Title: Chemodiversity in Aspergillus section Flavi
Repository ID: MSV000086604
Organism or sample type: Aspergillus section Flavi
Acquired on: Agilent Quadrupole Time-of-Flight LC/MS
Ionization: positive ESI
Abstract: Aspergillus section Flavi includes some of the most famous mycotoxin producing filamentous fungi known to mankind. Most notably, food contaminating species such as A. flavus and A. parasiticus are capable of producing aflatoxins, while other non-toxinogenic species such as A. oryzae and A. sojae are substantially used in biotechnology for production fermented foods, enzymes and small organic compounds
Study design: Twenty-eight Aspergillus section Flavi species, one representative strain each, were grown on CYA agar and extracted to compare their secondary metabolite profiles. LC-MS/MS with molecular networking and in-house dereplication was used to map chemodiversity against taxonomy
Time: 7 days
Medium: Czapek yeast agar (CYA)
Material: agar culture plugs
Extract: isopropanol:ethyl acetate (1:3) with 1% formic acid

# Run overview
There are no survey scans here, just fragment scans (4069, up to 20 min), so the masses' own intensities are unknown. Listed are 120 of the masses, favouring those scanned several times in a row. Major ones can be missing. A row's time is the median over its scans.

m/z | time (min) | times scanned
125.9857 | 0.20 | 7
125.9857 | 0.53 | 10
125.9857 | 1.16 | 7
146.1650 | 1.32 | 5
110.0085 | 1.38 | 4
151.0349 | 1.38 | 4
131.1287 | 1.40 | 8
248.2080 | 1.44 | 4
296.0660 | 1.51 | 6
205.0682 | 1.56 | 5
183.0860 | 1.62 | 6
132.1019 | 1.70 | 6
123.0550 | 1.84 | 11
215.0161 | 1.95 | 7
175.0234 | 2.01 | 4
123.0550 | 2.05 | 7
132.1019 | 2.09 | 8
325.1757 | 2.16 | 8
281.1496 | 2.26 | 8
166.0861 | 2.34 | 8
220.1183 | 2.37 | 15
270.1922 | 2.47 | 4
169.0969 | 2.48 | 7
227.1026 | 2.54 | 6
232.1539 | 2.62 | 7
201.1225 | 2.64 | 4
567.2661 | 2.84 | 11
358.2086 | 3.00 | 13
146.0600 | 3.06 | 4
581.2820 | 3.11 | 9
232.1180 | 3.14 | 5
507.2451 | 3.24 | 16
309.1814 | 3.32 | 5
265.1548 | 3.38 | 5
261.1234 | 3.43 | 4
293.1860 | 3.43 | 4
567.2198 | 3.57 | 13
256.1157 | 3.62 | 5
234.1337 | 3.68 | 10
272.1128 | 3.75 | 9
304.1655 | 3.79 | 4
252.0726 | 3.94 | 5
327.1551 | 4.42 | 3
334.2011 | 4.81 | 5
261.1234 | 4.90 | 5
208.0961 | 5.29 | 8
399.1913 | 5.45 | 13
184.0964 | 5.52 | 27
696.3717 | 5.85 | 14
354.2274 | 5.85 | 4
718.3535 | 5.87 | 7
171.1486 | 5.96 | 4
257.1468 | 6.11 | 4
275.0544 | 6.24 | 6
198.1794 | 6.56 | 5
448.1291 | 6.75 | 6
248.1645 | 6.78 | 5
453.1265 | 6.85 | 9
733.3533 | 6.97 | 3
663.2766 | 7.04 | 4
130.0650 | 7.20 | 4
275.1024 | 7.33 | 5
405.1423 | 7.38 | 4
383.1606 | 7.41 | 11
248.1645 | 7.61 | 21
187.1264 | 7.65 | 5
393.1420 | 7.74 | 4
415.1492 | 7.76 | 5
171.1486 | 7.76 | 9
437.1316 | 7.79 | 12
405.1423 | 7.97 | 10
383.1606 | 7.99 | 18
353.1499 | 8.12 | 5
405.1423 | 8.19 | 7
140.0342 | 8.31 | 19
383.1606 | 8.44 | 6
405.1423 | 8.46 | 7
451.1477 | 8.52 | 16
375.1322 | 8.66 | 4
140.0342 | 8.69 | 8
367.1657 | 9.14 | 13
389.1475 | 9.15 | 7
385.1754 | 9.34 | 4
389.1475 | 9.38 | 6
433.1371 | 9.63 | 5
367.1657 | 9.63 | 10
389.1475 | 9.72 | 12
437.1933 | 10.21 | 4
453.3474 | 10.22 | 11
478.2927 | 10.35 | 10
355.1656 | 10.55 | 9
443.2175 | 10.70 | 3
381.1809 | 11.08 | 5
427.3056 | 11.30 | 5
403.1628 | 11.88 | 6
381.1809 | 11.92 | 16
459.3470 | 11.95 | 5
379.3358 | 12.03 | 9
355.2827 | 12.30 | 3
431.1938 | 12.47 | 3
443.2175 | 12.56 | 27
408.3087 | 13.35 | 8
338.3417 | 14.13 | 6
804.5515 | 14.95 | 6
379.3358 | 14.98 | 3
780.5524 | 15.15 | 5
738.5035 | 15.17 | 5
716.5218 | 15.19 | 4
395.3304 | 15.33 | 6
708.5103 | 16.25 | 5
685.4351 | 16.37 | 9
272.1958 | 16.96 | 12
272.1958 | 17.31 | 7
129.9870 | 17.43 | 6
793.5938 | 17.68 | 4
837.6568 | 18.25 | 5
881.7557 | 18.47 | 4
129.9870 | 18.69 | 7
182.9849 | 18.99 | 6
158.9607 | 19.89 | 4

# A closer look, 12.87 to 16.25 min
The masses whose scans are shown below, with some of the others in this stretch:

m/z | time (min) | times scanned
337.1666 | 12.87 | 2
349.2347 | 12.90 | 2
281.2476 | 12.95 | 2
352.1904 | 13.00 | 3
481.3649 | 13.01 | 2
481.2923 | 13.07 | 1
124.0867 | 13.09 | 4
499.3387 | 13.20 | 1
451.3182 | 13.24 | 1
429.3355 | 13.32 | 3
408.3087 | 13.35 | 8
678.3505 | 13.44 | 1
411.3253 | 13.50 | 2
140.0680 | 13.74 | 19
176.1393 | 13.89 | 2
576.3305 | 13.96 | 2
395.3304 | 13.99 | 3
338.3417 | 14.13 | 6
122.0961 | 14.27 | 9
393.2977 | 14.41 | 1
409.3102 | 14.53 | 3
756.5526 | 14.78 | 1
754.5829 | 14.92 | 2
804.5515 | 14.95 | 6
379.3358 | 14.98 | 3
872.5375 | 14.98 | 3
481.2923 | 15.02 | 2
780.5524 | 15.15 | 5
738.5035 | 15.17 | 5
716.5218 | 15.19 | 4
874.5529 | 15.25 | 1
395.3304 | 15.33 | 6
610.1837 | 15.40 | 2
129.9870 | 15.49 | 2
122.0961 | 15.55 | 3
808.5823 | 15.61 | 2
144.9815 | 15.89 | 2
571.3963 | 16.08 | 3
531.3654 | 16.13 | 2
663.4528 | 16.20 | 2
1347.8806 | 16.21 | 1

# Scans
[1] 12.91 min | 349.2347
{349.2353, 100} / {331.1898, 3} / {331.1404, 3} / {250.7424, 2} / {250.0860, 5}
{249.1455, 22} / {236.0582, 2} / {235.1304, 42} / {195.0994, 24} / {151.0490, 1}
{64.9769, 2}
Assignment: The ion is C19H34NaO4+. Another ion of the same compound would help confirm this.
Annotated peaks: 349.2353 = C19H34NaO4+ precursor | 249.1455 = C13H22NaO3+ (loss of C6H12O) | 235.1304 = C12H20NaO3+ (loss of C7H14O) | 195.0994 = C9H16NaO3+ (loss of C10H18O)

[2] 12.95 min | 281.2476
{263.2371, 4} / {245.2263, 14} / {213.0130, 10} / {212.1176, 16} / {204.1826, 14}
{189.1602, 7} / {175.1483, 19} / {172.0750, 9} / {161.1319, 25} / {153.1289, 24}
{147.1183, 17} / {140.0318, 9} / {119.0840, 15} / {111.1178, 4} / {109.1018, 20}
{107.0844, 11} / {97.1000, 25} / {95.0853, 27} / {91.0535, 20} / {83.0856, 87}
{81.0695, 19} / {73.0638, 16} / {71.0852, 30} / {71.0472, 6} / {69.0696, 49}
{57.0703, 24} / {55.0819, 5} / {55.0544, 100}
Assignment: The ion is C18H33O2+.
Annotated peaks: 263.2371 = C18H31O+ (loss of H2O) | 245.2263 = C18H29+ (loss of 2 H2O) | 109.1018 = C8H13+ (loss of C10H20O2) | 107.0844 = C8H11+ (loss of C10H22O2) | 97.1000 = C7H13+ (loss of C11H20O2) | 95.0853 = C7H11+ (loss of C11H22O2) | 91.0535 = C7H7+ | 83.0856 = C6H11+ (loss of C12H22O2) | 81.0695 = C6H9+ | 73.0638 = C4H9O+ | 71.0852 = C5H11+ | 69.0696 = C5H9+ | 57.0703 = C4H9+ | 55.0544 = C4H7+

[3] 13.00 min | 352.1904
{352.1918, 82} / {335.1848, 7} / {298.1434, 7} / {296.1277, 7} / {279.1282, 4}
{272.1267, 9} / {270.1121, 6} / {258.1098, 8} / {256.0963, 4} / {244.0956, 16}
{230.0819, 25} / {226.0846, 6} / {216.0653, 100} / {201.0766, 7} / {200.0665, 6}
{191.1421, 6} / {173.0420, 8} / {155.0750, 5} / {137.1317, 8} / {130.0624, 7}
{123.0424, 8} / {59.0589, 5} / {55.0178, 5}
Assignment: Formula candidates: C22H26NO3+, score 0.82. Under C22H26NO3+: assigned ions: 298.1434 C18H20NO3+, 296.1277 C18H18NO3+, 272.1267 C16H18NO3+, 270.1121 C16H16NO3+, 244.0956 C14H14NO3+, 226.0846 C14H12NO2+, 216.0653 C12H10NO3+, 191.1421 C13H19O+, 137.1317 C10H17+, 55.0178 C3H3O+.

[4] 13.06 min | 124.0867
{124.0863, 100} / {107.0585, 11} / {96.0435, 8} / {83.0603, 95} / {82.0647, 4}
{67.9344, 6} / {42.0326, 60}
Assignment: The ion is C6H10N3+. A better scan would help confirm this.
Annotated peaks: 124.0863 = C6H10N3+ precursor | 83.0603 = C4H7N2+ (loss of C2H3N) | 82.0647 = C5H8N+ (loss of CH2N2)

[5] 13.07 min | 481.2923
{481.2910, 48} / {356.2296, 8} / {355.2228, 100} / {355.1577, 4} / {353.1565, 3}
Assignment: Best ion formula, uncertain: C28H42NaO5+. Class: Prenol lipids.
Annotated peaks: 481.2910 = C28H42NaO5+ precursor | 355.2228 = C21H32NaO3+ (loss of C7H10O2)

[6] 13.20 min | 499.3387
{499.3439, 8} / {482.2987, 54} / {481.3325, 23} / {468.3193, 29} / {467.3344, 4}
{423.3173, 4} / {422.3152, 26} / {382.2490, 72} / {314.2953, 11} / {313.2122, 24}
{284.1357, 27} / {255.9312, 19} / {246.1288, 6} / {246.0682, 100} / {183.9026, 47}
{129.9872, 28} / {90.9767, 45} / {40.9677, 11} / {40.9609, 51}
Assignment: Best ion formula, uncertain: C31H47O5+. A better scan would help confirm this.

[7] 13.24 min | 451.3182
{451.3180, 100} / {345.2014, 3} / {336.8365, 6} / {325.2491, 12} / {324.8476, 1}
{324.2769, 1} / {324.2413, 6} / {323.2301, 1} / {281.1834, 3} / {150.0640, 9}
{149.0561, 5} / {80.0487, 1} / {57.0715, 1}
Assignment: The ion is C28H44NaO3+. Another ion of the same compound would help confirm this.
Annotated peaks: 451.3180 = C28H44NaO3+ precursor | 325.2491 = C21H34NaO+ (loss of C7H10O2) | 324.2413 = C21H33NaO+• | 149.0561 = C7H10NaO2+

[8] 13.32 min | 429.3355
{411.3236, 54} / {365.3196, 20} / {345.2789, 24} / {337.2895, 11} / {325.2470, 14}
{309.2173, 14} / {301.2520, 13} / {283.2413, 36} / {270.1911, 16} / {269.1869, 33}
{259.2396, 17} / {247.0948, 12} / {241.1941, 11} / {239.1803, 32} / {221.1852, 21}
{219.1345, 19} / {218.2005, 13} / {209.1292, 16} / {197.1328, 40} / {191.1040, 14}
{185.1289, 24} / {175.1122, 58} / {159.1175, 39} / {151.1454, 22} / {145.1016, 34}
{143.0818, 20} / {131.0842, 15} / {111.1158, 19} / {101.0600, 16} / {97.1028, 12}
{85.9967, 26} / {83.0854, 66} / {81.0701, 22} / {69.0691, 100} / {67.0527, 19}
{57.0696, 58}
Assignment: The ion is C28H45O3+.
Annotated peaks: 411.3236 = C28H43O2+ (loss of H2O) | 365.3196 = C27H41+ (loss of CH2O2 + H2O) | 345.2789 = C23H37O2+ (loss of C5H8O) | 337.2895 = C25H37+ (loss of C3H8O3) | 301.2520 = C21H33O+ (loss of C7H12O2) | 283.2413 = C21H31+ (loss of C7H14O3) | 241.1941 = C18H25+ (loss of C10H20O3) | 197.1328 = C15H17+ | 175.1122 = C12H15O+ | 145.1016 = C11H13+ | 131.0842 = C10H11+ | 111.1158 = C8H15+ | 101.0600 = C5H9O2+ | 83.0854 = C6H11+ | 81.0701 = C6H9+ | 69.0691 = C5H9+ | 57.0696 = C4H9+

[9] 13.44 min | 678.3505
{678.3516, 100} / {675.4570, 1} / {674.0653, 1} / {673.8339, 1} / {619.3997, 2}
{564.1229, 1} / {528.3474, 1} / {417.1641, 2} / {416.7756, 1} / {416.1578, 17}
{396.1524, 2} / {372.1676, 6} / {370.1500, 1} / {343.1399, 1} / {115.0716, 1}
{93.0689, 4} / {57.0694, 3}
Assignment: By mass alone: 93.0689 C7H9+, 57.0694 C4H9+.

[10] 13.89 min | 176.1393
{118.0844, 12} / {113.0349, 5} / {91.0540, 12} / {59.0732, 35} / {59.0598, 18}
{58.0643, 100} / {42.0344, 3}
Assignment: Best ion formula, uncertain: C7H18N3O2+. A better scan would help confirm this.
Annotated peaks: 59.0598 = C2H7N2+ (loss of C5H11NO2) | 58.0643 = C3H8N+ (loss of C4H10N2O2)

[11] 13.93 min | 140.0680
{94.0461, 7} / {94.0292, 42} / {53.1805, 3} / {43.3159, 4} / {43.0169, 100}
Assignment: Best ion formula, uncertain: C5H11NNaO2+. A better scan would help confirm this.
Annotated peaks: 43.0169 = C2H3O+ (loss of C3H8NNaO)
Candidates for C5H11NO2 [M+Na]+, with the chance of each: VALINE, CC(C)C(N)C(=O)O, p=11% | other, p=89%

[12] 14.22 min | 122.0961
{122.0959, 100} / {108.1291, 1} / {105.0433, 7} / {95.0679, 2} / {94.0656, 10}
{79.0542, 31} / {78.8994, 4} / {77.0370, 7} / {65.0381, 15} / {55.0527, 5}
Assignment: Tentatively N,N-Dimethylaniline, CN(C)c1ccccc1 (C8H11N, [M+H]+).
Annotated peaks: 122.0959 = C8H12N+ precursor | 94.0656 = C6H8N+ (loss of C2H4) | 79.0542 = C6H7+ (loss of C2H5N) | 65.0381 = C5H5+ (loss of C3H7N)
Candidates for C8H11N [M+H]+, with the chance of each: N,N-Dimethylaniline, CN(C)c1ccccc1, p=56% | other, p=44%

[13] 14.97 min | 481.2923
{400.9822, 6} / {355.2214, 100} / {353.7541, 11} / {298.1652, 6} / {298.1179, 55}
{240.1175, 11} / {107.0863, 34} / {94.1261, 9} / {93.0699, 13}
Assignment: Best ion formula, uncertain: C28H42NaO5+. A better scan would help confirm this.

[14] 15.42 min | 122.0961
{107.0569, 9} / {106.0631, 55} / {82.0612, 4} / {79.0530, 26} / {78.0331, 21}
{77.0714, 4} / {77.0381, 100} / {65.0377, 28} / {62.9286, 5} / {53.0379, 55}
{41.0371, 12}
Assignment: The ion is C8H12N+. Class: Pyridines and derivatives. A better scan would help confirm this.
Annotated peaks: 78.0331 = C5H4N+ (loss of C3H8) | 77.0381 = C6H5+ (loss of C2H7N) | 65.0377 = C5H5+ (loss of C3H7N) | 53.0379 = C4H5+ (loss of C4H7N)

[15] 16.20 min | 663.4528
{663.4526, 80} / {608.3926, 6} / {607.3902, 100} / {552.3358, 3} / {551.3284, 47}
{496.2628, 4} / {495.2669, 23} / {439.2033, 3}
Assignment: [M+H]+ of C42H63O4P, probably Tris(2,4-di-tert-butylphenyl)phosphate, CC(C)(C)c1ccc(OP(=O)(Oc2ccc(C(C)(C)C)cc2C(C)(C)C)Oc2ccc(C(C)(C)C)cc2C(C)(C)C)c(C(C)(C)C)c1. Class: Organic phosphoric acids and derivatives. A better scan would help confirm this.
Annotated peaks: 663.4526 = C42H64O4P+ precursor | 607.3902 = C38H56O4P+ (loss of C4H8) | 551.3284 = C34H48O4P+ (loss of C8H16)
Candidates for C42H63O4P [M+H]+, with the chance of each: Tris(2,4-di-tert-butylphenyl)phosphate, CC(C)(C)c1ccc(OP(=O)(Oc2ccc(C(C)(C)C)cc2C(C)(C)C)Oc2ccc(C(C)(C)C)cc2C(C)(C)C)c(C(C)(C)C)c1, p=82% | other, p=18%

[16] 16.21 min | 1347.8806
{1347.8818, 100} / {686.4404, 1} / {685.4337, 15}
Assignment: Appears at about the same time as scan 15, and together they fit one molecule, C42H63O4P, as [M+H]+ there and [2M+Na]+ here. That would make the ion C84H126NaO8P2+.

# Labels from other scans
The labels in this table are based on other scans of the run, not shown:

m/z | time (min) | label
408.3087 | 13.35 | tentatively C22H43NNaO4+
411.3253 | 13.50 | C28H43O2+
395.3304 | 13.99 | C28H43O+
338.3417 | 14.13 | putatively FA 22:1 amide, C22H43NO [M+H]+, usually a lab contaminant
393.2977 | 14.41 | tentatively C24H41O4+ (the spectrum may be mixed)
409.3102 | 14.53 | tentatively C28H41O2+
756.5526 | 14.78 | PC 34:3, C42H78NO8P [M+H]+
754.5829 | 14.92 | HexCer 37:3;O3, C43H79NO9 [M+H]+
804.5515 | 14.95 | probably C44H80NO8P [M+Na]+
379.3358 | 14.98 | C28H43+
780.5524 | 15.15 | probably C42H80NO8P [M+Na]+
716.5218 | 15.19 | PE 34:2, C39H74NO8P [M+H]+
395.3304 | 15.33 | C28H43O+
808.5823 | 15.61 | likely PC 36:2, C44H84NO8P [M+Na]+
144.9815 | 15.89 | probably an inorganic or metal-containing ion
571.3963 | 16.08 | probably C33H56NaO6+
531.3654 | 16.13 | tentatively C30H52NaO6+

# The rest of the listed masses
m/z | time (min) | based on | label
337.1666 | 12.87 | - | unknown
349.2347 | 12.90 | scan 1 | probably C19H34NaO4+
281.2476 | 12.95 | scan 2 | C18H33O2+
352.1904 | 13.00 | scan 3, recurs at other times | unknown (perhaps background, or a peak's tail)
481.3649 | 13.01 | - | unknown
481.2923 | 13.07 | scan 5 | tentatively C28H42NaO5+
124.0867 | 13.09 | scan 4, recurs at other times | probably C6H10N3+ (perhaps background, or a peak's tail)
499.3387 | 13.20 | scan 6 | tentatively C31H47O5+
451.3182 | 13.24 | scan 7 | probably C28H44NaO3+
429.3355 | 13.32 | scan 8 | C28H45O3+
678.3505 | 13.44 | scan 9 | unknown
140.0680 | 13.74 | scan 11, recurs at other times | tentatively C5H11NNaO2+ (perhaps background, or a peak's tail)
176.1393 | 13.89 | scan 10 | tentatively C7H18N3O2+
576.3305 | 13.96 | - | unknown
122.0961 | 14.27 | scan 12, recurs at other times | tentatively N,N-Dimethylaniline, C8H11N [M+H]+, usually a lab contaminant (perhaps background, or a peak's tail)
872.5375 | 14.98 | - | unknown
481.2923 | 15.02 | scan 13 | tentatively C28H42NaO5+
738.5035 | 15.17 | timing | probably [M+Na]+ of the molecule that gives 716.5218 (PE 34:2)
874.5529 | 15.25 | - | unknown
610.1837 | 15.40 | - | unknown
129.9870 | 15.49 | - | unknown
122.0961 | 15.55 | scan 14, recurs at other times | probably C8H12N+ (perhaps background, or a peak's tail)
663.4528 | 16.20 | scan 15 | likely Tris(2,4-di-tert-butylphenyl)phosphate, C42H63O4P [M+H]+, usually a lab contaminant
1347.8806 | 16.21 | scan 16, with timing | probably [2M+Na]+ of the molecule that gives 663.4528 (likely Tris(2,4-di-tert-butylphenyl)phosphate), usually a lab contaminant

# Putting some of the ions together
- At 15.19 min, 2 masses probably come from one molecule, PE 34:2 (C39H74NO8P): 716.5218 [M+H]+ and 738.5035 [M+Na]+.
- At 16.20 min, 2 masses probably come from one molecule, likely Tris(2,4-di-tert-butylphenyl)phosphate (C42H63O4P), usually a lab contaminant: 663.4528 [M+H]+ and 1347.8806 [2M+Na]+.